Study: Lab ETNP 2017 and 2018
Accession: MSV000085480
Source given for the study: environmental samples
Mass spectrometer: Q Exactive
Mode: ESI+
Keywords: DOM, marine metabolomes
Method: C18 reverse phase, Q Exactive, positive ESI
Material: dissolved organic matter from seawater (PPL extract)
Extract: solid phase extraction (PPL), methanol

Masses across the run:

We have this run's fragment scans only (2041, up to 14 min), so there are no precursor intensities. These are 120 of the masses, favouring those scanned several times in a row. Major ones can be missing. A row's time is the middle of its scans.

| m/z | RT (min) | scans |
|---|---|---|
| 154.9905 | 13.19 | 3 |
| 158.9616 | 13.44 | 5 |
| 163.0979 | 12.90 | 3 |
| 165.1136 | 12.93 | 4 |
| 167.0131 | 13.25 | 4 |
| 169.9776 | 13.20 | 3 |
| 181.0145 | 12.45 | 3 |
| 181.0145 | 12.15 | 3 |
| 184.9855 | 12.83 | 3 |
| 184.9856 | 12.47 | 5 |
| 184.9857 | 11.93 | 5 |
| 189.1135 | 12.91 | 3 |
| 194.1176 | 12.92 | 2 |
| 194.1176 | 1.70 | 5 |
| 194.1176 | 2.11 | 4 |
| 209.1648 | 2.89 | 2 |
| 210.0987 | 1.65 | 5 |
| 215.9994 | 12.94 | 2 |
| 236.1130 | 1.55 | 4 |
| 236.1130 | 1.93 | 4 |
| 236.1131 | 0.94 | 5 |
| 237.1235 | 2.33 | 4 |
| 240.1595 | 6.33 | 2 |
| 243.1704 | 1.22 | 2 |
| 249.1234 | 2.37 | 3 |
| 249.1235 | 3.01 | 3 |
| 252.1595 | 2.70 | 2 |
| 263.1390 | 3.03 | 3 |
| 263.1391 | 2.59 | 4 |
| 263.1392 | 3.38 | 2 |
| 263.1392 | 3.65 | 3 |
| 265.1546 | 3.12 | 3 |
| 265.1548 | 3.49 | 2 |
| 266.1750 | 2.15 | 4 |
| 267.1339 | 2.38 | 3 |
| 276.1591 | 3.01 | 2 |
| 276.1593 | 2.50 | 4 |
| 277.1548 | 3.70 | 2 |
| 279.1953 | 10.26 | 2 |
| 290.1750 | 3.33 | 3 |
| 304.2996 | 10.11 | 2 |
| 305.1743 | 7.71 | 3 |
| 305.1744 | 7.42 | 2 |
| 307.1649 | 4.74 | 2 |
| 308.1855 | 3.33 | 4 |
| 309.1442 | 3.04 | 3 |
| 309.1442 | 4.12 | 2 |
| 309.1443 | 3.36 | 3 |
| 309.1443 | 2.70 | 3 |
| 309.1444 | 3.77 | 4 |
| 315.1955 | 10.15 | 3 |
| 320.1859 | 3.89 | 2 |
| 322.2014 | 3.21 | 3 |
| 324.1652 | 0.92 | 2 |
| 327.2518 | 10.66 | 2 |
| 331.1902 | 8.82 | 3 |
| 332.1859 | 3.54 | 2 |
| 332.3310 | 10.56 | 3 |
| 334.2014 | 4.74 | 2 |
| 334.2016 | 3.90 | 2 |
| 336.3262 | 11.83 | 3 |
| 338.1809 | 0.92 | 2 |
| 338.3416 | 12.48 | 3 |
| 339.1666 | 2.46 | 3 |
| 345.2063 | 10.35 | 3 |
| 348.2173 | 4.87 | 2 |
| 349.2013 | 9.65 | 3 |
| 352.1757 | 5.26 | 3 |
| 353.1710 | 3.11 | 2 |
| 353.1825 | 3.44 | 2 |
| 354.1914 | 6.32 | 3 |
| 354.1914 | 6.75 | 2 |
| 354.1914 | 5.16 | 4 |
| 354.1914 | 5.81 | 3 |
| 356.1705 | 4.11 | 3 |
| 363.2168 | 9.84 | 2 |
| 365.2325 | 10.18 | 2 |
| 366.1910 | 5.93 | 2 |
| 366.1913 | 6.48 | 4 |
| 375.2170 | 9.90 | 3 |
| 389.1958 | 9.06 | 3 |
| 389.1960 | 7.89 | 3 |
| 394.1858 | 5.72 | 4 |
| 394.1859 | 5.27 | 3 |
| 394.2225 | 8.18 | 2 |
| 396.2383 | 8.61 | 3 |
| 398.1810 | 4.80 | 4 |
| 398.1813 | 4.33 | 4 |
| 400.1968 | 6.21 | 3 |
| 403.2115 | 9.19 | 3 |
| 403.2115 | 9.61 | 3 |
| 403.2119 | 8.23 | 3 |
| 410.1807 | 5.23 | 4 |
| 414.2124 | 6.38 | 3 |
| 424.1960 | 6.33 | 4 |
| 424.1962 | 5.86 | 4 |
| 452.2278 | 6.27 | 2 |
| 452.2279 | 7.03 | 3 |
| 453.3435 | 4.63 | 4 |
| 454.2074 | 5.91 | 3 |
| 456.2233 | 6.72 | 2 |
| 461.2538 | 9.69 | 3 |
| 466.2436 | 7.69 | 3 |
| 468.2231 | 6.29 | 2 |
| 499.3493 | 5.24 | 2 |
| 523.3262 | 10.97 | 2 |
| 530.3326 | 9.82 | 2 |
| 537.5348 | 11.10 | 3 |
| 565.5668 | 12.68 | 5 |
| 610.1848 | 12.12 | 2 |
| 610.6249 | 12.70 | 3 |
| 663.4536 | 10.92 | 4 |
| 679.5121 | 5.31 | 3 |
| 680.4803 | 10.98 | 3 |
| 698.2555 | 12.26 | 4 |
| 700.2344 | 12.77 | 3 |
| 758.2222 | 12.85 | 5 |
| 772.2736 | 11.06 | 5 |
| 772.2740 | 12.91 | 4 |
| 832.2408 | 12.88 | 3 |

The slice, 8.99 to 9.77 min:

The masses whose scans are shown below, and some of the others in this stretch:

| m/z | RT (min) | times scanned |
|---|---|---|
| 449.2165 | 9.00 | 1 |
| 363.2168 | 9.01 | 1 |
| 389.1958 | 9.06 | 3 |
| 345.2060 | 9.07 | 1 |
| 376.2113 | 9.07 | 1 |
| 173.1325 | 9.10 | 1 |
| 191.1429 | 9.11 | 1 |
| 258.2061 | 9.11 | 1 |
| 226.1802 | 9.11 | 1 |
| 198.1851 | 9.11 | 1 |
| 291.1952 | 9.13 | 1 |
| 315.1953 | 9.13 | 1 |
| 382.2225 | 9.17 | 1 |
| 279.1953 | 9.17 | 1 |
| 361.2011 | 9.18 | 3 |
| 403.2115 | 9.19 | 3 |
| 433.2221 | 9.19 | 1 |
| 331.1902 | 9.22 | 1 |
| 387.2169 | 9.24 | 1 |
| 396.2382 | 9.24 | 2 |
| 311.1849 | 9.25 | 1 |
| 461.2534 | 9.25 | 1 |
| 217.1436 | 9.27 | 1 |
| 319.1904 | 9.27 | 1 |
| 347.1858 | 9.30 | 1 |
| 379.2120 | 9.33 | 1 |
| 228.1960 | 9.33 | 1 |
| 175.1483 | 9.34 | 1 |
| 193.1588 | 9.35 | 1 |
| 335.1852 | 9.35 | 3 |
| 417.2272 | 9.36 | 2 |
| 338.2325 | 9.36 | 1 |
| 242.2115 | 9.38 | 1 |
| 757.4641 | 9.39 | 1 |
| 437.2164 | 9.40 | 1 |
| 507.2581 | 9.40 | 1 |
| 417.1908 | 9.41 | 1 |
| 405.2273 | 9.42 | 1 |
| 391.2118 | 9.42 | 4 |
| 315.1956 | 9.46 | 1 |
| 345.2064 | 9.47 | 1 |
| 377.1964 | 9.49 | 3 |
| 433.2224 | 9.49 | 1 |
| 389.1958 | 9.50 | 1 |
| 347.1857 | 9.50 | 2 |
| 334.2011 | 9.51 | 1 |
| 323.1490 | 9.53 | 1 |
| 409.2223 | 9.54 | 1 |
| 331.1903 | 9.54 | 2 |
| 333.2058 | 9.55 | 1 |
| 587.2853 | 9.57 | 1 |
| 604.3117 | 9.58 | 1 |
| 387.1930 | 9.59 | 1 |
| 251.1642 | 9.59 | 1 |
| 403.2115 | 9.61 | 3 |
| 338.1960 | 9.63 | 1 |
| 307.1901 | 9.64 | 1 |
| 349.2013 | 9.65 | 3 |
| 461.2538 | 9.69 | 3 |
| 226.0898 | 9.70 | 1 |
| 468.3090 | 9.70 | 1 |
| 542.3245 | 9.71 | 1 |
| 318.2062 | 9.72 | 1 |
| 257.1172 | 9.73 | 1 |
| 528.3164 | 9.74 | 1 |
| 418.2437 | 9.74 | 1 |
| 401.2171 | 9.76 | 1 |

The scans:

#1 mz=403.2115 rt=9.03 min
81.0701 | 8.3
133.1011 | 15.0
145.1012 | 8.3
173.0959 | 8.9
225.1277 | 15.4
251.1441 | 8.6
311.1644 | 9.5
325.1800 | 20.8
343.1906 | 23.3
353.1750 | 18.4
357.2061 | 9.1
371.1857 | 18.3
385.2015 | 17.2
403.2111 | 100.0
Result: The ion is C23H31O6+.
Fragment ions:
  81.0701: C6H9+
  133.1011: C10H13+
  145.1012: C11H13+
  173.0959: C12H13O+
  225.1277: C16H17O+
  311.1644: C20H23O3+ (C3H8O3 lost)
  325.1800: C21H25O3+ (C2H6O3 lost)
  343.1906: C21H27O4+ (C2H4O2 lost)
  353.1750: C22H25O4+
  357.2061: C22H29O4+ (CH2O2 lost)
  371.1857: C22H27O5+ (CH4O lost)
  385.2015: C23H29O5+ (H2O lost)
  403.2111: precursor

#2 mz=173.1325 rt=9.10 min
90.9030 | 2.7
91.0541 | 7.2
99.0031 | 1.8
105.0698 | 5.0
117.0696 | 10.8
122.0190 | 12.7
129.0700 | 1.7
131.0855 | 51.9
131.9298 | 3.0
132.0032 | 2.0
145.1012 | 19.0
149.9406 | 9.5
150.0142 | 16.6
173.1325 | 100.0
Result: The ion is C13H17+.
Structure candidates for C13H18O [M+H-H2O]+, most likely first:
  4% 1,4,4-trimethyl-2,3-dihydronaphthalen-1-ol, CC1(C)CCC(C)(O)c2ccccc21
  4% 2-(5,6,7,8-tetrahydronaphthalen-2-yl)propan-2-ol, CC(C)(O)c1ccc2c(c1)CCCC2
  3% 2-(5,6,7,8-tetrahydronaphthalen-1-yl)propan-2-ol, CC(C)(O)c1cccc2c1CCCC2
  89% none of these
Fragment ions:
  91.0541: C7H7+ (C6H10 lost)
  105.0698: C8H9+ (C5H8 lost)
  117.0696: C9H9+ (C4H8 lost)
  131.0855: C10H11+ (C3H6 lost)
  145.1012: C11H13+ (C2H4 lost)
  173.1325: precursor

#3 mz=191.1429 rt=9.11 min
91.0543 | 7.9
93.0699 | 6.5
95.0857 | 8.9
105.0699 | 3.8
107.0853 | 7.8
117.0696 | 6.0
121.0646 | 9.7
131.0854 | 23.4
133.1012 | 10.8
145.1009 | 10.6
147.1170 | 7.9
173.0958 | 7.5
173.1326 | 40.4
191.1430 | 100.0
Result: The ion is C13H19O+.
Fragment ions:
  91.0543: C7H7+
  93.0699: C7H9+ (C6H10O lost)
  95.0857: C7H11+ (C6H8O lost)
  105.0699: C8H9+ (C5H10O lost)
  107.0853: C8H11+ (C5H8O lost)
  117.0696: C9H9+ (C4H10O lost)
  121.0646: C8H9O+ (C5H10 lost)
  131.0854: C10H11+ (C3H8O lost)
  133.1012: C10H13+ (C3H6O lost)
  145.1009: C11H13+ (C2H6O lost)
  147.1170: C11H15+ (C2H4O lost)
  173.1326: C13H17+ (H2O lost)
  191.1430: precursor

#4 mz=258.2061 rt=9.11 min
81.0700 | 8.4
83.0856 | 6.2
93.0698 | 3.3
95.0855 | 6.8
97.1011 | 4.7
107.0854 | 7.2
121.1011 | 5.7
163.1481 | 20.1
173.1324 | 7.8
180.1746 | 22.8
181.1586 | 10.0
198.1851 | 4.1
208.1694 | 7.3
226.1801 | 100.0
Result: The ion is C14H28NO3+. Class: Fatty Acyls.
Fragment ions:
  81.0700: C6H9+
  83.0856: C6H11+
  95.0855: C7H11+
  97.1011: C7H13+
  107.0854: C8H11+
  121.1011: C9H13+
  163.1481: C12H19+
  173.1324: C13H17+
  180.1746: C12H22N+ (C2H6O3 lost)
  181.1586: C12H21O+ (C2H7NO2 lost)
  198.1851: C12H24NO+ (C2H4O2 lost)
  208.1694: C13H22NO+
  226.1801: C13H24NO2+ (CH4O lost)

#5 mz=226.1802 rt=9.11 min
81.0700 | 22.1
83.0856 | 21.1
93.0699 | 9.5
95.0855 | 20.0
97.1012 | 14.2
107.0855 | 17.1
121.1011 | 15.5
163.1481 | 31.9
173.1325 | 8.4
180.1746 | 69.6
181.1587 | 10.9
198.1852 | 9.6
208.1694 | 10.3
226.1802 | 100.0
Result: Level 3: related to the [M+H-H2O]+ ion of Brassylic acid, O=C(O)CCCCCCCCCCCC(=O)O, with +HN -O (-0.9840 Da). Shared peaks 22, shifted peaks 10. Ion formula C13H24NO2+. Probably O replaced by NH (such as acid to amide); the site is not known. The link is tentative.
Fragment ions:
  81.0700: C6H9+
  83.0856: C6H11+
  93.0699: C7H9+
  95.0855: C7H11+
  97.1012: C7H13+
  107.0855: C8H11+
  121.1011: C9H13+
  163.1481: C12H19+ (CH5NO2 lost)
  173.1325: C13H17+ (2 H2O + NH3 lost)
  180.1746: C12H22N+ (CH2O2 lost)
  181.1587: C12H21O+ (CH3NO lost)
  208.1694: C13H22NO+ (H2O lost)
  226.1802: precursor

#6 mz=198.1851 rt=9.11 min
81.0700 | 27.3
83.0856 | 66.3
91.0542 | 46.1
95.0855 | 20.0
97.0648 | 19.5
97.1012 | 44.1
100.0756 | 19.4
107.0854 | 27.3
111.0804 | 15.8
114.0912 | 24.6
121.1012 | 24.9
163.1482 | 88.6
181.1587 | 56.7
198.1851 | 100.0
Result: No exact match. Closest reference: 3-hydroxylauric acid, CCCCCCCCCC(O)CC(=O)O ([M+H-H2O]+ 199.1693), shifted by -0.9840 (+HN -O). (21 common, 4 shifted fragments) Ion formula C12H24NO+. Reads as O replaced by NH (such as acid to amide). Treat the relationship as a lead only.
Fragment ions:
  81.0700: C6H9+
  83.0856: C6H11+
  95.0855: C7H11+
  97.0648: C6H9O+
  97.1012: C7H13+
  100.0756: C5H10NO+ (C7H14 lost)
  107.0854: C8H11+
  111.0804: C7H11O+ (C5H13N lost)
  114.0912: C6H12NO+ (C6H12 lost)
  121.1012: C9H13+
  163.1482: C12H19+ (H2O + NH3 lost)
  181.1587: C12H21O+ (NH3 lost)
  198.1851: precursor

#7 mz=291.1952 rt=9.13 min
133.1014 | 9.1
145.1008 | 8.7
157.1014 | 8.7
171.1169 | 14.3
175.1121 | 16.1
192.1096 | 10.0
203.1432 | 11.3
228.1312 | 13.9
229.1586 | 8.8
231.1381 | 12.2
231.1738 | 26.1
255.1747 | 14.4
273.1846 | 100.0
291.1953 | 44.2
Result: C18H27O3+; most likely C18H26O3 as [M+H]+. No structure assigned.
Fragment ions:
  133.1014: C10H13+
  145.1008: C11H13+
  157.1014: C12H13+
  171.1169: C13H15+
  175.1121: C12H15O+
  203.1432: C14H19O+ (C4H8O2 lost)
  229.1586: C16H21O+ (C2H6O2 lost)
  231.1381: C15H19O2+ (C3H8O lost)
  231.1738: C16H23O+ (C2H4O2 lost)
  255.1747: C18H23O+ (2 H2O lost)
  273.1846: C18H25O2+ (H2O lost)
  291.1953: precursor

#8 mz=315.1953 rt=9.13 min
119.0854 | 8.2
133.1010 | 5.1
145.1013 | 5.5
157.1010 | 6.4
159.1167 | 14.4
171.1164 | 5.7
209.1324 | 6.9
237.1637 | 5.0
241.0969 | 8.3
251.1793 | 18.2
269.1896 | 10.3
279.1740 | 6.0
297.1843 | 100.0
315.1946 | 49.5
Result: The ion is C20H27O3+.
Fragment ions:
  119.0854: C9H11+
  133.1010: C10H13+
  145.1013: C11H13+
  157.1010: C12H13+
  159.1167: C12H15+
  171.1164: C13H15+
  209.1324: C16H17+
  237.1637: C18H21+ (C2H6O3 lost)
  251.1793: C19H23+ (CH2O2 + H2O lost)
  269.1896: C19H25O+ (CH2O2 lost)
  279.1740: C20H23O+ (2 H2O lost)
  297.1843: C20H25O2+ (H2O lost)
  315.1946: precursor

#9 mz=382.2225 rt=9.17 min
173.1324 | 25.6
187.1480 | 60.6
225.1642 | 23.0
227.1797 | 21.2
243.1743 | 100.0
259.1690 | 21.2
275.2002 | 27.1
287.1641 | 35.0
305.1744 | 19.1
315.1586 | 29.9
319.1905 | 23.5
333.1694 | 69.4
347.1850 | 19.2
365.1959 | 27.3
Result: C20H32NO6+; most likely C20H28O6 as [M+NH4]+. No structure assigned.
Fragment ions:
  173.1324: C13H17+
  187.1480: C14H19+
  225.1642: C17H21+
  227.1797: C17H23+
  243.1743: C17H23O+
  259.1690: C17H23O2+
  275.2002: C18H27O2+
  287.1641: C18H23O3+
  305.1744: C18H25O4+ (C2H7NO2 lost)
  315.1586: C19H23O4+
  319.1905: C19H27O4+ (CH5NO2 lost)
  333.1694: C19H25O5+
  347.1850: C20H27O5+ (H2O + NH3 lost)
  365.1959: C20H29O6+ (NH3 lost)

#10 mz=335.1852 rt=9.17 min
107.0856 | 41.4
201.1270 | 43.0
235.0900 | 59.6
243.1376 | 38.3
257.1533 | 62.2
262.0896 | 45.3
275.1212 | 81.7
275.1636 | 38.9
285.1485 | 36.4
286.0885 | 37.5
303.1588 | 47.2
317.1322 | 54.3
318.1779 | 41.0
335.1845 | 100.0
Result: Best ion formula, uncertain: C19H27O5+.
Fragment ions:
  107.0856: C8H11+
  201.1270: C14H17O+
  243.1376: C16H19O2+ (C3H8O3 lost)
  257.1533: C17H21O2+ (C2H6O3 lost)
  275.1636: C17H23O3+ (C2H4O2 lost)
  285.1485: C18H21O3+
  303.1588: C18H23O4+ (CH4O lost)
  335.1845: precursor

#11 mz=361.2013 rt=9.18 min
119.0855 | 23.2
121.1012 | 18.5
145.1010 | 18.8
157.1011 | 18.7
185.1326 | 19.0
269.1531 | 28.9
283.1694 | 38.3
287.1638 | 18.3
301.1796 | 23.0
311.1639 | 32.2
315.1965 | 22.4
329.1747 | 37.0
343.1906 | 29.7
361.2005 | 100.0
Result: The ion is C21H29O5+.
Fragment ions:
  119.0855: C9H11+
  121.1012: C9H13+
  145.1010: C11H13+
  157.1011: C12H13+
  185.1326: C14H17+
  269.1531: C18H21O2+ (C3H8O3 lost)
  283.1694: C19H23O2+ (C2H6O3 lost)
  287.1638: C18H23O3+ (C3H6O2 lost)
  301.1796: C19H25O3+ (C2H4O2 lost)
  311.1639: C20H23O3+
  315.1965: C20H27O3+ (CH2O2 lost)
  329.1747: C20H25O4+ (CH4O lost)
  343.1906: C21H27O4+ (H2O lost)
  361.2005: precursor

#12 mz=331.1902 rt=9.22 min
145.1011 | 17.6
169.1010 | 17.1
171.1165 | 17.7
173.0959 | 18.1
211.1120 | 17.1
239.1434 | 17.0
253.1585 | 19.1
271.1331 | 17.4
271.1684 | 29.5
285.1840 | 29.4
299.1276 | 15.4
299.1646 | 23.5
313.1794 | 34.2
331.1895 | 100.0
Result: The ion is C20H27O4+.
Fragment ions:
  145.1011: C11H13+
  169.1010: C13H13+
  171.1165: C13H15+
  173.0959: C12H13O+
  211.1120: C15H15O+
  239.1434: C17H19O+ (C3H8O3 lost)
  253.1585: C18H21O+ (C2H6O3 lost)
  271.1331: C17H19O3+ (C3H8O lost)
  271.1684: C18H23O2+ (C2H4O2 lost)
  285.1840: C19H25O2+ (CH2O2 lost)
  299.1646: C19H23O3+ (CH4O lost)
  313.1794: C20H25O3+ (H2O lost)
  331.1895: precursor

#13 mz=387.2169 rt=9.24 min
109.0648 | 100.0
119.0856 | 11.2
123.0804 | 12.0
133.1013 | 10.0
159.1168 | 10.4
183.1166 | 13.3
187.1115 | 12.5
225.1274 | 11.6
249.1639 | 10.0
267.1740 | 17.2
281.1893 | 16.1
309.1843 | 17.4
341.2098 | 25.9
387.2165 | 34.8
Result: The ion is C23H31O5+.
Fragment ions:
  109.0648: C7H9O+
  119.0856: C9H11+
  123.0804: C8H11O+
  133.1013: C10H13+
  159.1168: C12H15+
  183.1166: C14H15+
  187.1115: C13H15O+
  225.1274: C16H17O+
  249.1639: C19H21+
  267.1740: C19H23O+
  281.1893: C20H25O+
  309.1843: C21H25O2+ (C2H6O3 lost)
  387.2165: precursor

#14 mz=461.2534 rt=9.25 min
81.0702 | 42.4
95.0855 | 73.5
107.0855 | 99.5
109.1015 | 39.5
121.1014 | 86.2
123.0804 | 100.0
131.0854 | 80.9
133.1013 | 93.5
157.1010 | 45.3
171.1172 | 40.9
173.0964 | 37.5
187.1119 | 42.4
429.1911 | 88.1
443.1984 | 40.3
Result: C26H37O7+; most likely C26H36O7 as [M+H]+. No structure assigned.
Fragment ions:
  81.0702: C6H9+
  95.0855: C7H11+
  107.0855: C8H11+
  109.1015: C8H13+
  121.1014: C9H13+
  123.0804: C8H11O+
  131.0854: C10H11+
  133.1013: C10H13+
  157.1010: C12H13+
  171.1172: C13H15+
  173.0964: C12H13O+
  187.1119: C13H15O+

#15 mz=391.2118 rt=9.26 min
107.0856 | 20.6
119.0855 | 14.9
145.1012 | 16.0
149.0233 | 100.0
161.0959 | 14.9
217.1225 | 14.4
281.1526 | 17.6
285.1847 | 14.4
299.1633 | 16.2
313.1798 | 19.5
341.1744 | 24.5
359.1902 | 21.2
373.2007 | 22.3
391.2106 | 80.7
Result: The ion is C22H31O6+.
Fragment ions:
  107.0856: C8H11+
  119.0855: C9H11+
  145.1012: C11H13+
  149.0233: C8H5O3+
  161.0959: C11H13O+
  217.1225: C14H17O2+
  285.1847: C19H25O2+
  299.1633: C19H23O3+ (C3H8O3 lost)
  313.1798: C20H25O3+ (C2H6O3 lost)
  341.1744: C21H25O4+
  373.2007: C22H29O5+ (H2O lost)
  391.2106: precursor

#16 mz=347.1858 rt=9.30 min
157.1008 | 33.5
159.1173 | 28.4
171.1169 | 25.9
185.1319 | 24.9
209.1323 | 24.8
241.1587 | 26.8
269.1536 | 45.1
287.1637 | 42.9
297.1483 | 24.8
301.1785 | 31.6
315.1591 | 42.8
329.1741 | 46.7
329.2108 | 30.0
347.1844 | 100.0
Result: The ion is C20H27O5+.
Fragment ions:
  157.1008: C12H13+
  159.1173: C12H15+
  171.1169: C13H15+
  185.1319: C14H17+
  209.1323: C16H17+
  241.1587: C17H21O+
  269.1536: C18H21O2+ (C2H6O3 lost)
  287.1637: C18H23O3+ (C2H4O2 lost)
  297.1483: C19H21O3+
  315.1591: C19H23O4+ (CH4O lost)
  329.1741: C20H25O4+ (H2O lost)
  347.1844: precursor

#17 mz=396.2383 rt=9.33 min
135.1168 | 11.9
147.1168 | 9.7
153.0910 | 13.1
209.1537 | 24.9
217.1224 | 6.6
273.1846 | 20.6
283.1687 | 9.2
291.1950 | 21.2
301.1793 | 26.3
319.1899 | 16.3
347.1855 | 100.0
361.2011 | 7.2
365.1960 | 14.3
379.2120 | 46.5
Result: C21H34NO6+; most likely C21H30O6 as [M+NH4]+. No structure assigned.
Fragment ions:
  135.1168: C10H15+
  147.1168: C11H15+
  153.0910: C9H13O2+
  209.1537: C13H21O2+
  217.1224: C14H17O2+
  273.1846: C18H25O2+
  283.1687: C19H23O2+
  291.1950: C18H27O3+
  301.1793: C19H25O3+
  319.1899: C19H27O4+ (C2H7NO2 lost)
  347.1855: C20H27O5+
  361.2011: C21H29O5+ (H2O + NH3 lost)
  365.1960: C20H29O6+ (CH5N lost)
  379.2120: C21H31O6+ (NH3 lost)

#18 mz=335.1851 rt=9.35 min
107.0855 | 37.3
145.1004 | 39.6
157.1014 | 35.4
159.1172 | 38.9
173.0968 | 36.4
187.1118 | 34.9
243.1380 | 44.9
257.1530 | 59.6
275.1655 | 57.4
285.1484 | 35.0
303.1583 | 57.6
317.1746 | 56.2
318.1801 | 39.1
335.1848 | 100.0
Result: The ion is C19H27O5+.
Fragment ions:
  107.0855: C8H11+
  145.1004: C11H13+
  157.1014: C12H13+
  159.1172: C12H15+
  173.0968: C12H13O+
  187.1118: C13H15O+
  243.1380: C16H19O2+ (C3H8O3 lost)
  257.1530: C17H21O2+ (C2H6O3 lost)
  285.1484: C18H21O3+
  303.1583: C18H23O4+ (CH4O lost)
  317.1746: C19H25O4+ (H2O lost)
  335.1848: precursor

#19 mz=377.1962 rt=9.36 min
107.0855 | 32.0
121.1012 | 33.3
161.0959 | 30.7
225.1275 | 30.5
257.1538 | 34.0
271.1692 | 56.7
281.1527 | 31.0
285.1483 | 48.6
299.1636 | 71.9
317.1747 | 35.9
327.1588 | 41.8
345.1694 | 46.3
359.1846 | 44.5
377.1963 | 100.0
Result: C21H29O6+; most likely C21H28O6 as [M+H]+. No structure assigned. Class: Prenol lipids.
Fragment ions:
  107.0855: C8H11+
  121.1012: C9H13+
  161.0959: C11H13O+
  225.1275: C16H17O+
  257.1538: C17H21O2+
  271.1692: C18H23O2+
  281.1527: C19H21O2+
  285.1483: C18H21O3+ (C3H8O3 lost)
  299.1636: C19H23O3+ (C2H6O3 lost)
  317.1747: C19H25O4+ (C2H4O2 lost)
  327.1588: C20H23O4+
  345.1694: C20H25O5+ (CH4O lost)
  359.1846: C21H27O5+ (H2O lost)
  377.1963: precursor

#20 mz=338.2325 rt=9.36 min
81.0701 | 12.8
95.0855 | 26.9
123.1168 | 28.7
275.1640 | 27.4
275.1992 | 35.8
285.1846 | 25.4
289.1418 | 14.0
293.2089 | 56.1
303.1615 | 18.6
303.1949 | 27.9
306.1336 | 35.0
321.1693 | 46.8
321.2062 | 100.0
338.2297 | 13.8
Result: C19H32NO4+; most likely C19H28O4 as [M+NH4]+. No structure assigned.
Fragment ions:
  81.0701: C6H9+
  95.0855: C7H11+
  123.1168: C9H15+
  275.1640: C17H23O3+
  285.1846: C19H25O2+ (2 H2O + NH3 lost)
  303.1949: C19H27O3+ (H2O + NH3 lost)
  321.2062: C19H29O4+ (NH3 lost)
  338.2297: precursor

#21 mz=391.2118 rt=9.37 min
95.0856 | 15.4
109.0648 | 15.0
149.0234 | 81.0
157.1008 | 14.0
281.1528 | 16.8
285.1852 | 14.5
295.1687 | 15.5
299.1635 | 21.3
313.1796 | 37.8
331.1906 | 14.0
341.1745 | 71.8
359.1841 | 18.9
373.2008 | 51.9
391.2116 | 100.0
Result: The ion is C22H31O6+.
Fragment ions:
  95.0856: C7H11+
  109.0648: C7H9O+
  149.0234: C8H5O3+
  157.1008: C12H13+
  281.1528: C19H21O2+
  285.1852: C19H25O2+
  295.1687: C20H23O2+
  299.1635: C19H23O3+ (C3H8O3 lost)
  313.1796: C20H25O3+ (C2H6O3 lost)
  331.1906: C20H27O4+ (C2H4O2 lost)
  341.1745: C21H25O4+
  359.1841: C21H27O5+ (CH4O lost)
  373.2008: C22H29O5+ (H2O lost)
  391.2116: precursor

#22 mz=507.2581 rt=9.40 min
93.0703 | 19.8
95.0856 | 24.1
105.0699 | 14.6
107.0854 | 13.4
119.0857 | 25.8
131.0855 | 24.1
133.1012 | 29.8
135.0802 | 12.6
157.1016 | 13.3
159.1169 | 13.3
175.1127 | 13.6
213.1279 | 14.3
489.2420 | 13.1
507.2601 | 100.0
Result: Best ion formula, uncertain: C27H39O9+.
Fragment ions:
  93.0703: C7H9+
  95.0856: C7H11+
  105.0699: C8H9+
  107.0854: C8H11+
  119.0857: C9H11+
  131.0855: C10H11+
  133.1012: C10H13+
  135.0802: C9H11O+
  157.1016: C12H13+
  159.1169: C12H15+
  213.1279: C15H17O+
  507.2601: precursor

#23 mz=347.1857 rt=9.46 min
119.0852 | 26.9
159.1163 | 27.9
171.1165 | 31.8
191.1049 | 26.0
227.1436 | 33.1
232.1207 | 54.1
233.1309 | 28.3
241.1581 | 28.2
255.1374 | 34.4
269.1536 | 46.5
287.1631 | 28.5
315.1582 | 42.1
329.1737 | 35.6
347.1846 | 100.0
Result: The ion is C20H27O5+.
Structure candidates for C20H26O5 [M+H]+, most likely first:
  8% gibberellin A4 methyl ester, C=C1CC23CC1CCC2C12CCC(O)C(C)(C(=O)O1)C2C3C(=O)OC
  6% COC(=O)C1C2C3(C)C=CCC2(OC3=O)C2CCC3(O)CC12CC3C
  4% COC(=O)C1C2C3(C)CCCC2(COC3=O)C2CCC3CC12CC3=O
  82% none of these
Fragment ions:
  119.0852: C9H11+
  159.1163: C12H15+
  171.1165: C13H15+
  227.1436: C16H19O+
  241.1581: C17H21O+
  255.1374: C17H19O2+ (C3H8O3 lost)
  269.1536: C18H21O2+ (C2H6O3 lost)
  287.1631: C18H23O3+ (C2H4O2 lost)
  315.1582: C19H23O4+ (CH4O lost)
  329.1737: C20H25O4+ (H2O lost)
  347.1846: precursor

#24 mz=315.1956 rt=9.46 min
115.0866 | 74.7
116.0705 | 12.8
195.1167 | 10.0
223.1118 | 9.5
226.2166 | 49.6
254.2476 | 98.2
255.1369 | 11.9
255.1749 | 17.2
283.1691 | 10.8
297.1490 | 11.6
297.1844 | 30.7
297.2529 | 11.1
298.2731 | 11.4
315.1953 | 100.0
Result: Best ion formula, uncertain: C20H27O3+. Some main peaks are unassigned, so the spectrum may be mixed.

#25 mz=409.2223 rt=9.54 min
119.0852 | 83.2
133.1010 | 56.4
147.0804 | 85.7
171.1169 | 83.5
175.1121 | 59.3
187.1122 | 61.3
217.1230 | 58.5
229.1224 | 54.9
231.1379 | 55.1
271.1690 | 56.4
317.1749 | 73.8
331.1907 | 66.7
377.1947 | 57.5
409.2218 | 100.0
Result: Best ion formula, uncertain: C22H33O7+.
Fragment ions:
  119.0852: C9H11+
  133.1010: C10H13+
  147.0804: C10H11O+
  171.1169: C13H15+
  175.1121: C12H15O+
  187.1122: C13H15O+
  217.1230: C14H17O2+
  229.1224: C15H17O2+
  231.1379: C15H19O2+
  271.1690: C18H23O2+
  317.1749: C19H25O4+ (C3H8O3 lost)
  331.1907: C20H27O4+ (C2H6O3 lost)
  377.1947: C21H29O6+ (CH4O lost)
  409.2218: precursor

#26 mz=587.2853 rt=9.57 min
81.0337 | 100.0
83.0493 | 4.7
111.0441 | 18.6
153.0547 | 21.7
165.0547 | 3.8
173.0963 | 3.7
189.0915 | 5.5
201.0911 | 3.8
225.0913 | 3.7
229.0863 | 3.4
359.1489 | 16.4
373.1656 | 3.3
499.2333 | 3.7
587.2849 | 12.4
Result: The ion is C32H43O10+.
Fragment ions:
  81.0337: C5H5O+
  83.0493: C5H7O+
  111.0441: C6H7O2+
  153.0547: C8H9O3+
  189.0915: C12H13O2+
  359.1489: C20H23O6+
  587.2849: precursor

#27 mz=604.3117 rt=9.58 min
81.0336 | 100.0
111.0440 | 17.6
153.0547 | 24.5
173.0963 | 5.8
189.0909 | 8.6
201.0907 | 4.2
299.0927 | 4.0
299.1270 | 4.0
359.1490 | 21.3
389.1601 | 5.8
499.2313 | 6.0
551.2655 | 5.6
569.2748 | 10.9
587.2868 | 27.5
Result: C32H46NO10+; most likely C32H42O10 as [M+NH4]+. No structure assigned.
Fragment ions:
  81.0336: C5H5O+
  111.0440: C6H7O2+
  153.0547: C8H9O3+
  173.0963: C12H13O+
  189.0909: C12H13O2+
  201.0907: C13H13O2+
  359.1490: C20H23O6+
  389.1601: C21H25O7+
  499.2313: C28H35O8+
  551.2655: C32H39O8+ (2 H2O + NH3 lost)
  569.2748: C32H41O9+ (H2O + NH3 lost)
  587.2868: C32H43O10+ (NH3 lost)

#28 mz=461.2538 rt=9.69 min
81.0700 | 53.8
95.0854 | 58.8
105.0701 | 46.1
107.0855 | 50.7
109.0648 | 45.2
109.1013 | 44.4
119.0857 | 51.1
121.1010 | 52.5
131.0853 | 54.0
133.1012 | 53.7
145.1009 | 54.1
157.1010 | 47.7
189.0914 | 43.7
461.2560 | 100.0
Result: C26H37O7+; most likely C26H36O7 as [M+H]+. No structure assigned.
Fragment ions:
  81.0700: C6H9+
  95.0854: C7H11+
  105.0701: C8H9+
  107.0855: C8H11+
  109.0648: C7H9O+
  109.1013: C8H13+
  119.0857: C9H11+
  121.1010: C9H13+
  131.0853: C10H11+
  133.1012: C10H13+
  145.1009: C11H13+
  157.1010: C12H13+
  189.0914: C12H13O2+
  461.2560: precursor

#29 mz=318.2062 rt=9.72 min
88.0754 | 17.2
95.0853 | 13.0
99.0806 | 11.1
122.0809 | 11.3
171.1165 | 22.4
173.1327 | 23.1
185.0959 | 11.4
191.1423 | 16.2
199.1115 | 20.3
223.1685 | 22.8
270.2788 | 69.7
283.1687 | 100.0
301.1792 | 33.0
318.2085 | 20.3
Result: C19H28NO3+; most likely C19H24O3 as [M+NH4]+. No structure assigned.
Fragment ions:
  95.0853: C7H11+
  99.0806: C6H11O+
  171.1165: C13H15+
  173.1327: C13H17+
  185.0959: C13H13O+
  191.1423: C13H19O+
  199.1115: C14H15O+
  223.1685: C14H23O2+ (C5H5NO lost)
  283.1687: C19H23O2+ (H2O + NH3 lost)
  301.1792: C19H25O3+ (NH3 lost)
  318.2085: precursor

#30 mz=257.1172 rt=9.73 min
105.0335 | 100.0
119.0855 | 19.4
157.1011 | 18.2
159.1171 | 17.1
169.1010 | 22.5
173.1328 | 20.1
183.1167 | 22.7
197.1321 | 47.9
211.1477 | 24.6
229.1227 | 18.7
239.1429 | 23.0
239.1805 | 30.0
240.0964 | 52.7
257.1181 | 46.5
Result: The ion is C16H17O3+.
Fragment ions:
  105.0335: C7H5O+
  119.0855: C9H11+
  157.1011: C12H13+
  159.1171: C12H15+ (C4H2O3 lost)
  169.1010: C13H13+ (C3H4O3 lost)
  173.1328: C13H17+ (C3O3 lost)
  183.1167: C14H15+ (C2H2O3 lost)
  229.1227: C15H17O2+ (CO lost)
  257.1181: precursor

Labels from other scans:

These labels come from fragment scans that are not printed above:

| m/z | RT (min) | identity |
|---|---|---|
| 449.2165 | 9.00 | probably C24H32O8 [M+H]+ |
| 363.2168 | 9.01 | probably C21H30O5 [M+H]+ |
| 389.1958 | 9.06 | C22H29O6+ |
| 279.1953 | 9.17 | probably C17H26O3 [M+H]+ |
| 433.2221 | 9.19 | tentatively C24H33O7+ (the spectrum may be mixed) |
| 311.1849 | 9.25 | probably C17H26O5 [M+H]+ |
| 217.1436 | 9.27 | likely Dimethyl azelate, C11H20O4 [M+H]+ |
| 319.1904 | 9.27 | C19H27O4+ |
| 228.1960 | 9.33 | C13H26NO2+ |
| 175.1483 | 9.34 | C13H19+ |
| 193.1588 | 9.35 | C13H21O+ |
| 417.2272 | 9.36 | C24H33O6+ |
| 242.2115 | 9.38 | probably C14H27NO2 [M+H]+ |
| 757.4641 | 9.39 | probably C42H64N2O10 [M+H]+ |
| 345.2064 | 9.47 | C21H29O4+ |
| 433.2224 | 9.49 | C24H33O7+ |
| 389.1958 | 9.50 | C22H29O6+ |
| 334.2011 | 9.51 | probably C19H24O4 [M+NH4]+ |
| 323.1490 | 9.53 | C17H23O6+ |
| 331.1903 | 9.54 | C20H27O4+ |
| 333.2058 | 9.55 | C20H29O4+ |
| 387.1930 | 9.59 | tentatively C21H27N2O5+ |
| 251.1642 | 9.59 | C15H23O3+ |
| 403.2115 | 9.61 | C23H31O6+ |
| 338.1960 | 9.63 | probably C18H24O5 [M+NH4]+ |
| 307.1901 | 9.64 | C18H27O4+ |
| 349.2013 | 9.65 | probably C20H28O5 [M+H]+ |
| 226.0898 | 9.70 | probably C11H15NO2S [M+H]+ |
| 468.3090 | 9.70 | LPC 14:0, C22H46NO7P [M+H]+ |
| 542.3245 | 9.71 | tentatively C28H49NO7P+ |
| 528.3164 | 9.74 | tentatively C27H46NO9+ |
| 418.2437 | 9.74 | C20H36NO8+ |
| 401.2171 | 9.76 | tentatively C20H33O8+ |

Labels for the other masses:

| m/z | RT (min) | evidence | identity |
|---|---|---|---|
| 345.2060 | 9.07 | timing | probably [M+H-H2O]+ of the molecule that gives 363.2168 (C21H30O5) |
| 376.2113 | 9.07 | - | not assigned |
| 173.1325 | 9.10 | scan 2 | C13H17+ |
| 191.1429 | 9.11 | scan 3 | C13H19O+ |
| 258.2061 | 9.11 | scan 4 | C14H28NO3+ |
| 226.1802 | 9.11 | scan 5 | C13H24NO2+ |
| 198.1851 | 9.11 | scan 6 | C12H24NO+ |
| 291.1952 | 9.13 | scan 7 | probably C18H26O3 [M+H]+ |
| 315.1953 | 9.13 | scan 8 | C20H27O3+ |
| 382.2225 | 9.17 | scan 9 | probably C20H28O6 [M+NH4]+ |
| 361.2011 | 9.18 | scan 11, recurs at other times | C21H29O5+ (perhaps background, or a peak's tail) |
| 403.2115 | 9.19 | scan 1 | C23H31O6+ |
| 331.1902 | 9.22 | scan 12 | C20H27O4+ |
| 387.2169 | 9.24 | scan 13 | C23H31O5+ |
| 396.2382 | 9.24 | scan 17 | probably C21H30O6 [M+NH4]+ |
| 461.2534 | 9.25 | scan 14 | probably C26H36O7 [M+H]+ |
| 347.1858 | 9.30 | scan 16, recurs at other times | C20H27O5+ (perhaps background, or a peak's tail) |
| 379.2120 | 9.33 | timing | probably [M+H]+ of the molecule that gives 396.2382 (C21H30O6) |
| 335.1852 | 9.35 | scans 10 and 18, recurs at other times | tentatively C19H27O5+ (perhaps background, or a peak's tail) |
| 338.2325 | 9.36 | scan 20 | probably C19H28O4 [M+NH4]+ |
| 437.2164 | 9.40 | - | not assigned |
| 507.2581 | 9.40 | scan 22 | tentatively C27H39O9+ |
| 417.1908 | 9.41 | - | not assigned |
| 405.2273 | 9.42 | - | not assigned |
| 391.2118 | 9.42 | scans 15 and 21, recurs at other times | C22H31O6+ (perhaps background, or a peak's tail) |
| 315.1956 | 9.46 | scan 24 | tentatively C20H27O3+ (the spectrum may be mixed) |
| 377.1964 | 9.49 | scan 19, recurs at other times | probably C21H28O6 [M+H]+ (perhaps background, or a peak's tail) |
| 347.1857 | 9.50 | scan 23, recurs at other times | C20H27O5+ (perhaps background, or a peak's tail) |
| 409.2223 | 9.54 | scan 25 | tentatively C22H33O7+ |
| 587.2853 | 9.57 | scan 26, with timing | probably [M+H]+ of the molecule that gives 604.3117 (C32H42O10) |
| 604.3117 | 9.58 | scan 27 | probably C32H42O10 [M+NH4]+ |
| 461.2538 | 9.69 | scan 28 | probably C26H36O7 [M+H]+ |
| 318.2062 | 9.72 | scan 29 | probably C19H24O3 [M+NH4]+ |
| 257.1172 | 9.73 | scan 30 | C16H17O3+ |

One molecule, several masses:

- At 9.01 min, 2 masses probably come from one molecule, C21H30O5: 363.2168 [M+H]+ and 345.2060 [M+H-H2O]+.
- At 9.24 min, 2 masses probably come from one molecule, C21H30O6: 396.2382 [M+NH4]+ and 379.2120 [M+H]+.
- At 9.58 min, 2 masses probably come from one molecule, C32H42O10: 604.3117 [M+NH4]+ and 587.2853 [M+H]+.